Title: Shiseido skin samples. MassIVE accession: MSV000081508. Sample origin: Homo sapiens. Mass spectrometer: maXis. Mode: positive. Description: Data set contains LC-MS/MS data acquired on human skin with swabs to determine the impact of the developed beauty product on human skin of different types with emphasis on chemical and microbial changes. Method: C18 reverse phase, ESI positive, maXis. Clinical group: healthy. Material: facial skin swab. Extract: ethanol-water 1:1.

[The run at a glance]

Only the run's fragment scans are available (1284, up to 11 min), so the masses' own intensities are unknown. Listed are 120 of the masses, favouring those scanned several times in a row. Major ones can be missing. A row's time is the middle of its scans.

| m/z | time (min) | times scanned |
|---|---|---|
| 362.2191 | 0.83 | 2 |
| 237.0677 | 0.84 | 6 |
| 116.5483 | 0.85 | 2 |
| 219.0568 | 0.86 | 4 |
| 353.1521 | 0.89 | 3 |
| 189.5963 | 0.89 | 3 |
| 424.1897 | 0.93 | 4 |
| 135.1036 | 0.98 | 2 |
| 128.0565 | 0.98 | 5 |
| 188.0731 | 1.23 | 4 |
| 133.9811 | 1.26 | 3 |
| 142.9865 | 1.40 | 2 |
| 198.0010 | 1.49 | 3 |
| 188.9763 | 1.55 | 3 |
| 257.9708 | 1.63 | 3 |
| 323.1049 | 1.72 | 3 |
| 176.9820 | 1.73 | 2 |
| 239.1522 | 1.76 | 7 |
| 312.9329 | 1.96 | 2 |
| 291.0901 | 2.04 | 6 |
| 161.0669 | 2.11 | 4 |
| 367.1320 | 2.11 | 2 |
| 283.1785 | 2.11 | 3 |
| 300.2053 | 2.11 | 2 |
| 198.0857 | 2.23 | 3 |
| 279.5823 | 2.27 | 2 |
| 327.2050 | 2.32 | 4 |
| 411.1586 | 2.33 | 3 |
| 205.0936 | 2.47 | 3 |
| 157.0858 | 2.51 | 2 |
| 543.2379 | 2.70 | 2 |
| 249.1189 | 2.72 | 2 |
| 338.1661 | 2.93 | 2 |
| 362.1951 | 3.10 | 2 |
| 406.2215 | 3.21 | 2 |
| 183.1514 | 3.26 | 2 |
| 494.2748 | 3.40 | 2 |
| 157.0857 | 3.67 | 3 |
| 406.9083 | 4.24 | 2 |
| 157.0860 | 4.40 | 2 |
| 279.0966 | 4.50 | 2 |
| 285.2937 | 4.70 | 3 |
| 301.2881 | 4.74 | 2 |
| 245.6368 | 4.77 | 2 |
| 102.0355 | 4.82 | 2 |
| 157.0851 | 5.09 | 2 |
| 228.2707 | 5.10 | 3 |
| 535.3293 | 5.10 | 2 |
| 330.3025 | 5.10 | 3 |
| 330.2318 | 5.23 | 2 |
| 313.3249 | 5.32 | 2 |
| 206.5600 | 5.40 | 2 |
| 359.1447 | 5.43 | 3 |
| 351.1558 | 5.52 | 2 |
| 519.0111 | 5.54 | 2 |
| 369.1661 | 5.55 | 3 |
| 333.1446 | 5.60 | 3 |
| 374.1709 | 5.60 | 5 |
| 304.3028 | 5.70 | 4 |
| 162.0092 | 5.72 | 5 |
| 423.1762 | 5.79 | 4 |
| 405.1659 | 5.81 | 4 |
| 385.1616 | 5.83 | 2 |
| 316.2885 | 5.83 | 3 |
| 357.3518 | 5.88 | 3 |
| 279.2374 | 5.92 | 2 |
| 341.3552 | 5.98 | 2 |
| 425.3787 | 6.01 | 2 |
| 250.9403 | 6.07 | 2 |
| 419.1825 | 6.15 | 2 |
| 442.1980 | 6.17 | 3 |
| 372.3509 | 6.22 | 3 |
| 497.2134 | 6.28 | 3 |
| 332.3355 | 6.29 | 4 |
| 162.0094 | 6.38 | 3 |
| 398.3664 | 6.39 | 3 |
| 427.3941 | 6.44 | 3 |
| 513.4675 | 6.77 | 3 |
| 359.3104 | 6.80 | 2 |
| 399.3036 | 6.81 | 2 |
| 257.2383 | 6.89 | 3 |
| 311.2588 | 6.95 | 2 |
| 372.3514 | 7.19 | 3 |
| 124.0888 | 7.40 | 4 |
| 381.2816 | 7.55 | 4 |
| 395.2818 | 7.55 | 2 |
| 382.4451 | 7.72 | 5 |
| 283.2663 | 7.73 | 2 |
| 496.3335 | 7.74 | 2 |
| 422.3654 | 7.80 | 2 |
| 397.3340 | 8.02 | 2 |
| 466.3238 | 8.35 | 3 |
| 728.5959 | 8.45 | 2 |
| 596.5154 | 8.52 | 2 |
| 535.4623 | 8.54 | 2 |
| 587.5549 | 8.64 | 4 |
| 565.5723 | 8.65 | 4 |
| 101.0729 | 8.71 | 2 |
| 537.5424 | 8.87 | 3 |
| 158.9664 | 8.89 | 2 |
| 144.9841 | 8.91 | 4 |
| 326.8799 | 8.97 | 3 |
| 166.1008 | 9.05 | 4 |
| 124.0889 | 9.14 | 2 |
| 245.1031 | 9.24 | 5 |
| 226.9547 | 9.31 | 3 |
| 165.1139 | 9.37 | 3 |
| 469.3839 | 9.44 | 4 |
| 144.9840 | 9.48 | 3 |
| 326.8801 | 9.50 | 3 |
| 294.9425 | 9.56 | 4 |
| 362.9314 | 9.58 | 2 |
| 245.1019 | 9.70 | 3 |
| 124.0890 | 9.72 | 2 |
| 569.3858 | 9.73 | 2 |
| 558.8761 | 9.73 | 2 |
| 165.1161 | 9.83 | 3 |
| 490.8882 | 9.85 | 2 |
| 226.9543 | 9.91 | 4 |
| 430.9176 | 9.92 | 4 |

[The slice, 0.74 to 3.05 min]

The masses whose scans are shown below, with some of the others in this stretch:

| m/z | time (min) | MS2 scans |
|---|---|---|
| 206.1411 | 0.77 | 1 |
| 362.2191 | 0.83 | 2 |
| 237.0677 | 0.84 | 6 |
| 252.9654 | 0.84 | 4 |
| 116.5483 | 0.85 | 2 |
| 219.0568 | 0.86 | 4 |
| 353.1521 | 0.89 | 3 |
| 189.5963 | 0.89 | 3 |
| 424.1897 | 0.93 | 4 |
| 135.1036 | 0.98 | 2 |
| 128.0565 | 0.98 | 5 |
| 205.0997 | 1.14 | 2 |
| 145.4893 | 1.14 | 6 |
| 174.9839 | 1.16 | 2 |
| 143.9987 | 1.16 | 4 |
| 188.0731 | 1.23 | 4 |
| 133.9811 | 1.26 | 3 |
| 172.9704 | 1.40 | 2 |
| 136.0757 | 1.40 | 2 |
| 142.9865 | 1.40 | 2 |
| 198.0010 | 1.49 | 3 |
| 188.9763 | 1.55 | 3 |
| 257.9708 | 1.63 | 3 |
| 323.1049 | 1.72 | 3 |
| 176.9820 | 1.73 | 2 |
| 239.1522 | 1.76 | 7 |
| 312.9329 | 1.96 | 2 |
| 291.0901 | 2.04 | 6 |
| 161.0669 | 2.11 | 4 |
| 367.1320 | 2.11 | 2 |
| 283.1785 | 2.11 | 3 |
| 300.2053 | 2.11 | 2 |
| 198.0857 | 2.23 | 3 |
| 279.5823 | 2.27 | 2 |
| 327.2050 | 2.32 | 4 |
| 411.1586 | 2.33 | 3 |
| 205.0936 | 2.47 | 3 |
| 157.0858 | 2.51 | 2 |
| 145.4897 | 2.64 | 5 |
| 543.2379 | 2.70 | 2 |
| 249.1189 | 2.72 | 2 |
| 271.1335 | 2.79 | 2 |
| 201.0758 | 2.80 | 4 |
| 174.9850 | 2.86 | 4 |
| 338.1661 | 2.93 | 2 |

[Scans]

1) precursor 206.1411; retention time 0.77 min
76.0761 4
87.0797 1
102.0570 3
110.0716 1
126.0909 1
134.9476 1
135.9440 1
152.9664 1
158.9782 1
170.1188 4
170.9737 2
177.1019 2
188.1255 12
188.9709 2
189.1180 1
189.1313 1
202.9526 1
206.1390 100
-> The ion is C9H20NO4+. A better scan would help confirm this.

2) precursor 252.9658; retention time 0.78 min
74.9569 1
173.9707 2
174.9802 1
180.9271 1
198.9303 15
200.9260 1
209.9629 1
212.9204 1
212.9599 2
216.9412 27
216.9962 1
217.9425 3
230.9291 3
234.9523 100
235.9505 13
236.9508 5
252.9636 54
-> Likely inorganic or metal-containing ion. Estimated probability 0.80.

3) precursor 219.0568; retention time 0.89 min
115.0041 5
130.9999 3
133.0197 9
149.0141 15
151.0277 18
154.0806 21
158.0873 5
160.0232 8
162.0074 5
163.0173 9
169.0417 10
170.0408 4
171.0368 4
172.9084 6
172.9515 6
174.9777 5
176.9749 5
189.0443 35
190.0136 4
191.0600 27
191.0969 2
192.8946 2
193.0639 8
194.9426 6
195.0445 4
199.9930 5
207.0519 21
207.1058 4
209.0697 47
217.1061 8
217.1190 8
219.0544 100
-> Best ion formula, uncertain: C14H7N2O+. This ion alone may not settle the call.

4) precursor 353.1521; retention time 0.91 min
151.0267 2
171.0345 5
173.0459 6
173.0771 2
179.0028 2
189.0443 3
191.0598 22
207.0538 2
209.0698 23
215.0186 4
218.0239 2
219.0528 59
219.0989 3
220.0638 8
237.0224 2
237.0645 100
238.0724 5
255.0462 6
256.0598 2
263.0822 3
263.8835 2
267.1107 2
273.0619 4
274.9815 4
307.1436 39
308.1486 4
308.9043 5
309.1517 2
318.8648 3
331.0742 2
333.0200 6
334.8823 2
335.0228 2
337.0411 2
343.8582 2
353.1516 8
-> Best ion formula, uncertain: C20H21N2O4+. Estimated probability 0.71.
Annotated peaks: 191.0598 = C13H7N2+ | 209.0698 = C13H9N2O+ | 237.0645 = C14H9N2O2+ | 307.1436 = C19H19N2O2+ (CH2O2 lost) | 353.1516 = C20H21N2O4+ precursor

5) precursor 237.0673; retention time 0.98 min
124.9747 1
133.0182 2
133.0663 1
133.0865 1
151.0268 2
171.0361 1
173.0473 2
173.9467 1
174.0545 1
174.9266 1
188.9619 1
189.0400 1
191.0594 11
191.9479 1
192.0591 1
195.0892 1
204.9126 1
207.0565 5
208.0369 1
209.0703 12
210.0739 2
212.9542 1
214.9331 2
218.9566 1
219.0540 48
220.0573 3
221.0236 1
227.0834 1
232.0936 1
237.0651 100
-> Likely formula C14H8N2O2 ([M+H]+, ion C14H9N2O2+). A better scan would help confirm this. Estimated probability 0.82.
Annotated peaks: 191.0594 = C13H7N2+ (CH2O2 lost) | 207.0565 = C13H7N2O+ (CH2O lost) | 209.0703 = C13H9N2O+ (CO lost) | 237.0651 = C14H9N2O2+ precursor
Chance of each structure for C14H8N2O2 [M+H]+: O=c1[nH]c2cc3c4c(cccc4c2[nH]c1=O)C=C3 (0.22) | O=c1ccc2nc(O)cc3c4ccccc4n1c23 (0.09) | O=c1cccc(C#CC#Cc2cccc(=O)[nH]2)[nH]1 (0.07) | not listed (0.62)

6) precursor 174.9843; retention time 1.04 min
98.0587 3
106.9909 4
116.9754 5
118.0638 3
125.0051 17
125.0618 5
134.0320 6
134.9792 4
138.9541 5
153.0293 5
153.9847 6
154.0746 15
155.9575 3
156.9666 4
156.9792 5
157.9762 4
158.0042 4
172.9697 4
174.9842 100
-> Likely inorganic or metal-containing ion. A better scan would help confirm this. Estimated probability 0.64.

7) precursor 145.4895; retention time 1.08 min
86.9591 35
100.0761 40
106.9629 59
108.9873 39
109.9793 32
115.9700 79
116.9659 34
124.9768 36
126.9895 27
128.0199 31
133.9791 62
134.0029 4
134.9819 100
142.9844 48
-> Likely inorganic or metal-containing ion. A better scan would help confirm this. Estimated probability 0.54.

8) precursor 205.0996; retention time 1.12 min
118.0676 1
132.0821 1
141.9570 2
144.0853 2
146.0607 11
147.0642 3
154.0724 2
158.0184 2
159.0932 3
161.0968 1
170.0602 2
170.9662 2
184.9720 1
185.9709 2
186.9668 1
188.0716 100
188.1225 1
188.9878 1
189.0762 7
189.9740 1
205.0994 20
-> [M+H]+ of C11H12N2O2, probably Tryptophan, NC(Cc1c[nH]c2ccccc12)C(=O)O. Estimated probability 0.82. Class: Indoles and derivatives.
Annotated peaks: 146.0607 = C9H8NO+ (C2H5NO lost) | 188.0716 = C11H10NO2+ (NH3 lost) | 205.0994 = C11H13N2O2+ precursor
Chance of each structure for C11H12N2O2 [M+H]+: Tryptophan, NC(Cc1c[nH]c2ccccc12)C(=O)O (0.82) | not listed (0.18)

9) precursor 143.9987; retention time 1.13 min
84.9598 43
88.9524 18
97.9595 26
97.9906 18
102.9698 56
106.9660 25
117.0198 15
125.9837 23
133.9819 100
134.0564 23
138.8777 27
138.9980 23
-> Likely inorganic or metal-containing ion. A better scan would help confirm this. Estimated probability 0.65.

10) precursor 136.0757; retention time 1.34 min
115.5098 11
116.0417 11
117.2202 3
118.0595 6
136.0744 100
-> The ion is C8H10NO+. A better scan would help confirm this.

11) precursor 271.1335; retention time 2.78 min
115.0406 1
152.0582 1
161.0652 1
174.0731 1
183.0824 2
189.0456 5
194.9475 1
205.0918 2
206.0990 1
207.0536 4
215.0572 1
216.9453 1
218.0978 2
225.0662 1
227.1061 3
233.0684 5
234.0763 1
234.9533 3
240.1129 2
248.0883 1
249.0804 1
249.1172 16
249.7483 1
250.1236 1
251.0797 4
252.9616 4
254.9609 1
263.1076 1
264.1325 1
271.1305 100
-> Reads as calcium adduct ion (CaC11H23N2O3+). Estimated probability 0.57.

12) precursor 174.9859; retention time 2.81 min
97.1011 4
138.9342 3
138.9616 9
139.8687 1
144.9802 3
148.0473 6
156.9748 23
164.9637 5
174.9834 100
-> Likely inorganic or metal-containing ion. A better scan would help confirm this. Estimated probability 0.72.

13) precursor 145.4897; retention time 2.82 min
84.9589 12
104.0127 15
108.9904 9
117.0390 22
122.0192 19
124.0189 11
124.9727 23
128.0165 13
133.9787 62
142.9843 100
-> Likely inorganic or metal-containing ion. Estimated probability 0.80.

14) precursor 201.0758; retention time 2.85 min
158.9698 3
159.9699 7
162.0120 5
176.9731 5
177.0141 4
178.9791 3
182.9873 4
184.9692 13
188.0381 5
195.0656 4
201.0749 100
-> Likely inorganic or metal-containing ion. A better scan would help confirm this. Estimated probability 0.77.

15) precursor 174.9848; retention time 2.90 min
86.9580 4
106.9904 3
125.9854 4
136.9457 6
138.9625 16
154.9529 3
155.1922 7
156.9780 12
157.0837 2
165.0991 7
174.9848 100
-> Likely inorganic or metal-containing ion. A better scan would help confirm this. Estimated probability 0.74.

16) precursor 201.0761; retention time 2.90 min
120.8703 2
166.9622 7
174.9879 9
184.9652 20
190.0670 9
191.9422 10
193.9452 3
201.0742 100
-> Likely inorganic or metal-containing ion. A better scan would help confirm this. Estimated probability 0.74.

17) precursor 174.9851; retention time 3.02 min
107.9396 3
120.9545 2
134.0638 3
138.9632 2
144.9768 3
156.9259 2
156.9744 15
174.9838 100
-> Likely inorganic or metal-containing ion. A better scan would help confirm this. Estimated probability 0.75.

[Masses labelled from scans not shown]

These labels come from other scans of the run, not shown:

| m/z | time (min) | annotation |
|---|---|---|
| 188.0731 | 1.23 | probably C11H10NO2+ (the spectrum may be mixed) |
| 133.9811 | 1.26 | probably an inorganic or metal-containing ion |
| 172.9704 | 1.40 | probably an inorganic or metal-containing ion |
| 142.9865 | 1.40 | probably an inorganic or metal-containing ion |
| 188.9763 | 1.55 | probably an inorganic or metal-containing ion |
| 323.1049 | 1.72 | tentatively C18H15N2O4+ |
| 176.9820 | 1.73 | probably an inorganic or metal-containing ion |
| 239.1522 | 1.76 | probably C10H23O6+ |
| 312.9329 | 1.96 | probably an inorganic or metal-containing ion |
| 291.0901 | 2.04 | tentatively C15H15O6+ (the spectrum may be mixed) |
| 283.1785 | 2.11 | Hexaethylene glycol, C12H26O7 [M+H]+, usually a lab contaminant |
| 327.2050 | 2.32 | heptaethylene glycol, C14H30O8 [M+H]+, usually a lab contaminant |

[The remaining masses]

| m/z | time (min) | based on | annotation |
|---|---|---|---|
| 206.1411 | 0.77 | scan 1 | probably C9H20NO4+ |
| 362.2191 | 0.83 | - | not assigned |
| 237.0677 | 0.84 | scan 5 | probably C14H8N2O2 [M+H]+ |
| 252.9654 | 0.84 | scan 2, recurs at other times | probably an inorganic or metal-containing ion (perhaps background, or a peak's tail) |
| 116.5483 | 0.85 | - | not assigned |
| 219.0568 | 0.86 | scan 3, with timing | probably [M+H-H2O]+ of the molecule that gives 237.0677 (C14H8N2O2) |
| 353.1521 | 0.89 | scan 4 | tentatively C20H21N2O4+ |
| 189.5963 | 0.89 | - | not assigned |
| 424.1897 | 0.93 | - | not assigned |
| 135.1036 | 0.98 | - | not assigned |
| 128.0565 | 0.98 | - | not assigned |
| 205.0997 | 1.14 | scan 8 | likely Tryptophan, C11H12N2O2 [M+H]+ |
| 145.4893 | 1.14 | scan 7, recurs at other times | probably an inorganic or metal-containing ion (perhaps background, or a peak's tail) |
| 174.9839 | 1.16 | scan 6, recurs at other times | probably an inorganic or metal-containing ion (perhaps background, or a peak's tail) |
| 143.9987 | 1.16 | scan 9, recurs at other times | probably an inorganic or metal-containing ion (perhaps background, or a peak's tail) |
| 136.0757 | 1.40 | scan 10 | probably C8H10NO+ |
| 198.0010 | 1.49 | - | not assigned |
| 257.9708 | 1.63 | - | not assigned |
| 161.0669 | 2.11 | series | likely a PEG-type polymer or detergent, in a series 44.026 Da apart in neutral mass |
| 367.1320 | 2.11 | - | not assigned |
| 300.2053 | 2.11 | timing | probably [M+NH4]+ of the molecule that gives 283.1785 (Hexaethylene glycol), usually a lab contaminant |
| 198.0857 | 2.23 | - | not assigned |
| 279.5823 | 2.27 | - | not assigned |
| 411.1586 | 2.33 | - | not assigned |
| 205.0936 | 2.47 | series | likely a PEG-type polymer or detergent, in a series 44.026 Da apart in neutral mass |
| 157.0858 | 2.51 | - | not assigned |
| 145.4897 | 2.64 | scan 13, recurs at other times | probably an inorganic or metal-containing ion (perhaps background, or a peak's tail) |
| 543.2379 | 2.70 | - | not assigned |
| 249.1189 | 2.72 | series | likely a PEG-type polymer or detergent, in a series 44.026 Da apart in neutral mass |
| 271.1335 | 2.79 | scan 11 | probably a calcium adduct ion, in a PEG-type series, so probably a contaminant |
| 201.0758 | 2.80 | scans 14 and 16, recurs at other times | probably an inorganic or metal-containing ion (perhaps background, or a peak's tail) |
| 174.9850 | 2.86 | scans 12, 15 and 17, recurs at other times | probably an inorganic or metal-containing ion (perhaps background, or a peak's tail) |
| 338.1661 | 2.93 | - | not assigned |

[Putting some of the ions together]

- At 0.84 min, 2 masses probably come from one molecule, C14H8N2O2: 237.0677 [M+H]+ and 219.0568 [M+H-H2O]+.
- At 2.11 min, 2 masses probably come from one molecule, Hexaethylene glycol (C12H26O7), usually a lab contaminant: 283.1785 [M+H]+ and 300.2053 [M+NH4]+.